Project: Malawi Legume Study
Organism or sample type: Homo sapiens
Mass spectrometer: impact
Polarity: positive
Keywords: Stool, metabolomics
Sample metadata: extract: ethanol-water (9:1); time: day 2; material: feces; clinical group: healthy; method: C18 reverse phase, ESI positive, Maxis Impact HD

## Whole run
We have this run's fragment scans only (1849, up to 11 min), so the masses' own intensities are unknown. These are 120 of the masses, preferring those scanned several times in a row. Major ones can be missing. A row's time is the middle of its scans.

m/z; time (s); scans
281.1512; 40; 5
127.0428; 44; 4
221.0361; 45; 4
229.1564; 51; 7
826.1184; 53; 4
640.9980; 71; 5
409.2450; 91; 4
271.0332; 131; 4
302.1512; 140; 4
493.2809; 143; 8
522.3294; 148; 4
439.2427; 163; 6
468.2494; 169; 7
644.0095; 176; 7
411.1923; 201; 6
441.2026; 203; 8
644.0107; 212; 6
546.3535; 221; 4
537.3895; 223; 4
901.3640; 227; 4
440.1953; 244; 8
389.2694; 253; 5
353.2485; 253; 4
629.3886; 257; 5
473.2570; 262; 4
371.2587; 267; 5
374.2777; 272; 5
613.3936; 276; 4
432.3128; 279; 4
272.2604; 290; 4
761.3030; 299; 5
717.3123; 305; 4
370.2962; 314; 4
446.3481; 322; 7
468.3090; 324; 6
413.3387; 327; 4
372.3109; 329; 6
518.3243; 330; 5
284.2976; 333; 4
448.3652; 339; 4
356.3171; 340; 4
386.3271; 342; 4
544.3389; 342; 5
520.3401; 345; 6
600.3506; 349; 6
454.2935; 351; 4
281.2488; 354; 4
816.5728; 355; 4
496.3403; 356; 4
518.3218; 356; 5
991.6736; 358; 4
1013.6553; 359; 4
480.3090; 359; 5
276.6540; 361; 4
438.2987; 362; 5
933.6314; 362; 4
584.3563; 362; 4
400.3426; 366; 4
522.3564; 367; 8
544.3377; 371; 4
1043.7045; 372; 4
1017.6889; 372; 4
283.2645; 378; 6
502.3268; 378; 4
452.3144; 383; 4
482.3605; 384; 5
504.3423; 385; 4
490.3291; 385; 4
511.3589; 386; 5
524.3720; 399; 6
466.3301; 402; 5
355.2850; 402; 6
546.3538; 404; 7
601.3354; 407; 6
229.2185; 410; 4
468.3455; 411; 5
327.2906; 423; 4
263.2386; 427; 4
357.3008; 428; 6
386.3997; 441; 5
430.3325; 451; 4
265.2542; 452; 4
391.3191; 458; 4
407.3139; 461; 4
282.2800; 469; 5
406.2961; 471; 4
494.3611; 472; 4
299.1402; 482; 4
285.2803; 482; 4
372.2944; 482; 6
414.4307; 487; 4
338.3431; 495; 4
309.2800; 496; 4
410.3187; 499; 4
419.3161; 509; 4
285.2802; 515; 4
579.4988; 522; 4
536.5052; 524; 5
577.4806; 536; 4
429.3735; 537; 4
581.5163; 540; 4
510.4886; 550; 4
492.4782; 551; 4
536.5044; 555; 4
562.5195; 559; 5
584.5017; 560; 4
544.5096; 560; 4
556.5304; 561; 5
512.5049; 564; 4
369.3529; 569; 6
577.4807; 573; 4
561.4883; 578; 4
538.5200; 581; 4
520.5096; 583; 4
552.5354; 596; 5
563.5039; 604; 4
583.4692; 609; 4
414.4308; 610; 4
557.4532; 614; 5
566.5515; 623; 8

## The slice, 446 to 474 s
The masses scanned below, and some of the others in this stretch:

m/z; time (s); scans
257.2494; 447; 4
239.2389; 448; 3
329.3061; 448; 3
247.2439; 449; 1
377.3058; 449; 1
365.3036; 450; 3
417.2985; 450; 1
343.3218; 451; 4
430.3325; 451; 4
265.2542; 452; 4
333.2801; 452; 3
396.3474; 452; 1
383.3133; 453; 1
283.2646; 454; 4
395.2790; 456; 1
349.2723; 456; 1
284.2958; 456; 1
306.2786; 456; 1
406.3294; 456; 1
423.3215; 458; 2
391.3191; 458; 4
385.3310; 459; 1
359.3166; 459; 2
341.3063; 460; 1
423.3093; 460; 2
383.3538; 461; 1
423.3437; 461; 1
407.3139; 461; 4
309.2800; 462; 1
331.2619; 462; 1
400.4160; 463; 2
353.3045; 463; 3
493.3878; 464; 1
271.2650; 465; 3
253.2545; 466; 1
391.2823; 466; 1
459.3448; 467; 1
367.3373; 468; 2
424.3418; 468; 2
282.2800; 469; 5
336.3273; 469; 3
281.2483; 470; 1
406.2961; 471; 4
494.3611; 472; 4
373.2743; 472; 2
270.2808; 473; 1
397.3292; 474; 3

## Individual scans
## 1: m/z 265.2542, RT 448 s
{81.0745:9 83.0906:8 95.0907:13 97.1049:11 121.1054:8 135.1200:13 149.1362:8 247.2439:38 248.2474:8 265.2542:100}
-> The ion is C18H33O+. A better scan would help confirm this.

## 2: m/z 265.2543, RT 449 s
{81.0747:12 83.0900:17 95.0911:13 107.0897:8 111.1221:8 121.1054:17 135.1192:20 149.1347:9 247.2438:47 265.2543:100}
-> The ion is C18H33O+. A better scan would help confirm this.

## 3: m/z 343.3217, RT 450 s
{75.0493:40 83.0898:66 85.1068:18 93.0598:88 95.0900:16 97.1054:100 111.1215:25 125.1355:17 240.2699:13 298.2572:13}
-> Ion formula probably C21H43O3+. A better scan would help confirm this. Much of the strong signal is not assigned to this ion.

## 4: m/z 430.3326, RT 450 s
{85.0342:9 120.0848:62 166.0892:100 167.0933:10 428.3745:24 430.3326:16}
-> The ion is C27H44NO3+. A better scan would help confirm this. Much of the strong signal is not assigned to this ion.

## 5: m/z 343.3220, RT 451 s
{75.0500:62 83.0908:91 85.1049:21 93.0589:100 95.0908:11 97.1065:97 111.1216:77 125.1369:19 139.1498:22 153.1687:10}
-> Ion formula probably C21H43O3+. A better scan would help confirm this. Much of the strong signal is not assigned to this ion.

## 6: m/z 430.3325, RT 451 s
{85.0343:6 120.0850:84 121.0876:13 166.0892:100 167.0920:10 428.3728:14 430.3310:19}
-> The ion is C27H44NO3+. A better scan would help confirm this. Much of the strong signal is not assigned to this ion.

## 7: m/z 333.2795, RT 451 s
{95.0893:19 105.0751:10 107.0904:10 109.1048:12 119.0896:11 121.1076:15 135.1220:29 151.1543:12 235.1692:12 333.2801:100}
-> Tentatively the lipid FA 22:4 (C22H36O2, [M+H]+).

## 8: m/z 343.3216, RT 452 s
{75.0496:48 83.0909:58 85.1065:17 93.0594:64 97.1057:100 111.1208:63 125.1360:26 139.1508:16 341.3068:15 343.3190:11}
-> Ion formula probably C21H43O3+. A better scan would help confirm this. Much of the strong signal is not assigned to this ion.

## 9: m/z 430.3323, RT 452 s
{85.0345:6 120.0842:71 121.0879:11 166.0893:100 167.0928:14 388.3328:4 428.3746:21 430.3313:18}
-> The ion is C27H44NO3+. A better scan would help confirm this. Much of the strong signal is not assigned to this ion.

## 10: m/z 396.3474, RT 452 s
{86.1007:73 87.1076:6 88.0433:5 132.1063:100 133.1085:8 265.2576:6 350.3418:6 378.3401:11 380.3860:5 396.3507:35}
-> The ion is C24H46NO3+. A better scan would help confirm this. Much of the strong signal is not assigned to this ion.

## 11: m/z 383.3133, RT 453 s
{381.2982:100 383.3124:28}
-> Ion formula probably C23H43O4+. Another ion of the same compound would help confirm this.

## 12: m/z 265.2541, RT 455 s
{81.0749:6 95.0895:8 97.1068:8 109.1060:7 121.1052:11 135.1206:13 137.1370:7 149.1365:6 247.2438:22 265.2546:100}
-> The ion is C18H33O+. A better scan would help confirm this.

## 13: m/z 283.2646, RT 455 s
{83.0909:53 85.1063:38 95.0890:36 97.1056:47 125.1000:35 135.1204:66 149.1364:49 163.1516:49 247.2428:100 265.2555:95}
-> C18H35O2+; most likely C18H34O2 as [M+H]+. No structure assigned. Much of the strong signal is not assigned to this ion.

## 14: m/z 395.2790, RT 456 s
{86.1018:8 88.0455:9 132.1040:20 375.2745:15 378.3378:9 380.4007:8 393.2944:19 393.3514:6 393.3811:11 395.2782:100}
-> Precursor loses HF to 375.2745. Formula: undetermined. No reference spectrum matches.

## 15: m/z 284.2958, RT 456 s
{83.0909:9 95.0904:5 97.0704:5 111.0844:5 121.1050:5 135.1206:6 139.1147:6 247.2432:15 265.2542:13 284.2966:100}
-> Ion formula probably C18H38NO+. A better scan would help confirm this.

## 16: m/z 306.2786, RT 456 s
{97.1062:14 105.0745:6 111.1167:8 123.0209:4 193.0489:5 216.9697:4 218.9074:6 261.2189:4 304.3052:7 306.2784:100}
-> The ion is C18H37NNaO+. Another ion of the same compound would help confirm this.

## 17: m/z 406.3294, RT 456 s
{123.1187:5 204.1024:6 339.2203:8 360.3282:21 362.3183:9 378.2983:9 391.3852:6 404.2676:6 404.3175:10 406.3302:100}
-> Ion formula probably C25H44NO3+. A better scan would help confirm this.

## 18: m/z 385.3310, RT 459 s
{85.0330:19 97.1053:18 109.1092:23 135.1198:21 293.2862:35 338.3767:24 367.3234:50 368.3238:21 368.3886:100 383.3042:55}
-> Ion formula probably C23H45O4+. Much of the strong signal is not assigned to this ion.

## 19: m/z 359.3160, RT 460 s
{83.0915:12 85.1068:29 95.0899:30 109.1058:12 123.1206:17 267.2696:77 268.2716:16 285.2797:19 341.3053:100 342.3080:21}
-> C21H43O4+; most likely C21H42O4 as [M+H]+. No structure assigned.
Fragment ions: 341.3053: C21H41O3+ loss of H2O; 285.2797: C18H37O2+ loss of C3H6O2; 267.2696: C18H35O+ loss of C3H8O3

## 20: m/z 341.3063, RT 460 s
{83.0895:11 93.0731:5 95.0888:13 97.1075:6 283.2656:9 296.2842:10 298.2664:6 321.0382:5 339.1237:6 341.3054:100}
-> Ion formula probably C21H41O3+. A better scan would help confirm this.

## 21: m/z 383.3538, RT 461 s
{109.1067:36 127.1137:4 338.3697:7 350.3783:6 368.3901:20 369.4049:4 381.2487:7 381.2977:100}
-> The ion is C24H47O3+. A better scan would help confirm this. Much of the strong signal is not assigned to this ion.

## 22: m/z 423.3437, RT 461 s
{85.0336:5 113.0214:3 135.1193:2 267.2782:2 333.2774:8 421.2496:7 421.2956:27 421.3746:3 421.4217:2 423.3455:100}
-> The ion is C24H48NaO4+. Another ion of the same compound would help confirm this.

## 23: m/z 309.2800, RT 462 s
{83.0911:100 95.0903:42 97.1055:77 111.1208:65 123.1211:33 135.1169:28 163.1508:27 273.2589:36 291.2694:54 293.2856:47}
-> The ion is C20H37O2+. Much of the strong signal is not assigned to this ion.

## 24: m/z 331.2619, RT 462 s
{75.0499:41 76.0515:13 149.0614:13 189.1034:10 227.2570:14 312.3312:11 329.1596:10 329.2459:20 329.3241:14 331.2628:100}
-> Ion formula probably C22H35O2+. A better scan would help confirm this.

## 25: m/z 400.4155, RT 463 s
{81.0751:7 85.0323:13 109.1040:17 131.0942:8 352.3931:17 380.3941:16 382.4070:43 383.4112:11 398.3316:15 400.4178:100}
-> Ion formula probably C25H54NO2+.

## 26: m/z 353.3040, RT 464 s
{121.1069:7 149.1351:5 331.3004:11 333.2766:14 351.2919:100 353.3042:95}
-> Ion formula probably C22H41O3+. A better scan would help confirm this.

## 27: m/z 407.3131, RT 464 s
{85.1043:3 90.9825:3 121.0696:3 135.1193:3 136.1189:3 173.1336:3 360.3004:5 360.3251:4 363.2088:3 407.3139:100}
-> Ion formula probably C23H44NaO4+. Another ion of the same compound would help confirm this.

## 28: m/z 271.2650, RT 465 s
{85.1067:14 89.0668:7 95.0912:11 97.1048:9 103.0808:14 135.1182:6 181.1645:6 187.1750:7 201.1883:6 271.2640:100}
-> Ion formula probably C17H35O2+.

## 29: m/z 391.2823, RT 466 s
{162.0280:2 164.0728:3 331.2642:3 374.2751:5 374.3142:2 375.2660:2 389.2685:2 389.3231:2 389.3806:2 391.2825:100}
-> Precursor loses C2H4O2 to 331.2642. Formula: undetermined. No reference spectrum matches.

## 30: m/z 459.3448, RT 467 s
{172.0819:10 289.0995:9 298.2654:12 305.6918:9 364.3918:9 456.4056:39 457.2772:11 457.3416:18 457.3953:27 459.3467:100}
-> Formula: undetermined. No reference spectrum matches.

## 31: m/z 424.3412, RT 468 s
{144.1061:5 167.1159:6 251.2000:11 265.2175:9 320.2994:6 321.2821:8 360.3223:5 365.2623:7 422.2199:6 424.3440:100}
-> Formula: undetermined. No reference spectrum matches.

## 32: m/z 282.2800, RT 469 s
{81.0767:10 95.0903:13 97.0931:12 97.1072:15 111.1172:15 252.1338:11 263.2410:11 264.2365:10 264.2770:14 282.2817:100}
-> Ion formula probably C18H36NO+.

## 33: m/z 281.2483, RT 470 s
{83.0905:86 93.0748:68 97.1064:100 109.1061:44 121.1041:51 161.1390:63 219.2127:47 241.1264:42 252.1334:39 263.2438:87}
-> Ion formula probably C18H33O2+. Much of the strong signal is not assigned to this ion.

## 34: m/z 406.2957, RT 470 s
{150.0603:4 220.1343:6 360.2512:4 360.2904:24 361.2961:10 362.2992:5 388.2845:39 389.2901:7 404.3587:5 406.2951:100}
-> Ion formula probably C24H40NO4+.
Fragment ions: 406.2951: C24H40NO4+ (precursor); 388.2845: C24H38NO3+ loss of H2O; 360.2904: C23H38NO2+ loss of CH2O2; 220.1343: C13H18NO2+

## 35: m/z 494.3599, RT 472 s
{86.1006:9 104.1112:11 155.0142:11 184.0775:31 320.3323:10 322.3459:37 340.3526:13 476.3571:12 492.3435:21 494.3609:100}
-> Ion formula probably C25H53NO6P+.

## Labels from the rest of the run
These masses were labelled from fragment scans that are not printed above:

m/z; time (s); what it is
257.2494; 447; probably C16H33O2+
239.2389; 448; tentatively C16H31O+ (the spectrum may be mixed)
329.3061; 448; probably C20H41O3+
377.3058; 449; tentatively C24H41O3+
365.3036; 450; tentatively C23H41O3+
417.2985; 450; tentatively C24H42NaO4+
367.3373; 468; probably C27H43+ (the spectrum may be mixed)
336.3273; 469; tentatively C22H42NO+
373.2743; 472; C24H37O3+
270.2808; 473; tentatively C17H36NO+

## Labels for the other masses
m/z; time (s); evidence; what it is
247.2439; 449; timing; probably [M+H-2H2O]+ of the molecule that gives 283.2646 (C18H34O2)
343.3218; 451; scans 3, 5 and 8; tentatively C21H43O3+ (the spectrum may be mixed)
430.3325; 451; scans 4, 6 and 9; probably C27H44NO3+ (the spectrum may be mixed)
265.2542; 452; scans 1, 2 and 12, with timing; probably [M+H-H2O]+ of the molecule that gives 283.2646 (C18H34O2)
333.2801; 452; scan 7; tentatively FA 22:4, C22H36O2 [M+H]+
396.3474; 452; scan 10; probably C24H46NO3+ (the spectrum may be mixed)
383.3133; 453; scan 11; tentatively C23H43O4+
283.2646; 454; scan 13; probably C18H34O2 [M+H]+ (the spectrum may be mixed)
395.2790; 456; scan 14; unlabelled
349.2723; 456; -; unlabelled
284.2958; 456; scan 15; tentatively C18H38NO+
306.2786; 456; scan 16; probably C18H37NNaO+
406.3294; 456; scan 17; tentatively C25H44NO3+
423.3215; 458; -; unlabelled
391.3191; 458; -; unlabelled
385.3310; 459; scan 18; tentatively C23H45O4+ (the spectrum may be mixed)
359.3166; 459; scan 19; probably C21H42O4 [M+H]+
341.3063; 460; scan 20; tentatively C21H41O3+
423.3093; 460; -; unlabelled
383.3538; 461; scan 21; probably C24H47O3+ (the spectrum may be mixed)
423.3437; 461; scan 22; probably C24H48NaO4+
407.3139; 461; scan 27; tentatively C23H44NaO4+
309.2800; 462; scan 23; probably C20H37O2+ (the spectrum may be mixed)
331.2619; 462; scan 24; tentatively C22H35O2+
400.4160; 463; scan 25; tentatively C25H54NO2+
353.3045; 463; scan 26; tentatively C22H41O3+
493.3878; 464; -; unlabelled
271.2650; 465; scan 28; tentatively C17H35O2+
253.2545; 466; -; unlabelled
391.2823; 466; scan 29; unlabelled
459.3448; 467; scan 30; unlabelled
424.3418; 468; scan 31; unlabelled
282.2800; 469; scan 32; tentatively C18H36NO+
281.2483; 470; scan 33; tentatively C18H33O2+ (the spectrum may be mixed)
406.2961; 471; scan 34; tentatively C24H40NO4+
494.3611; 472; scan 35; tentatively C25H53NO6P+
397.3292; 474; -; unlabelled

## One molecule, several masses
- At 454 s, 3 masses probably come from one molecule, C18H34O2: 283.2646 [M+H]+, 265.2542 [M+H-H2O]+ and 247.2439 [M+H-2H2O]+.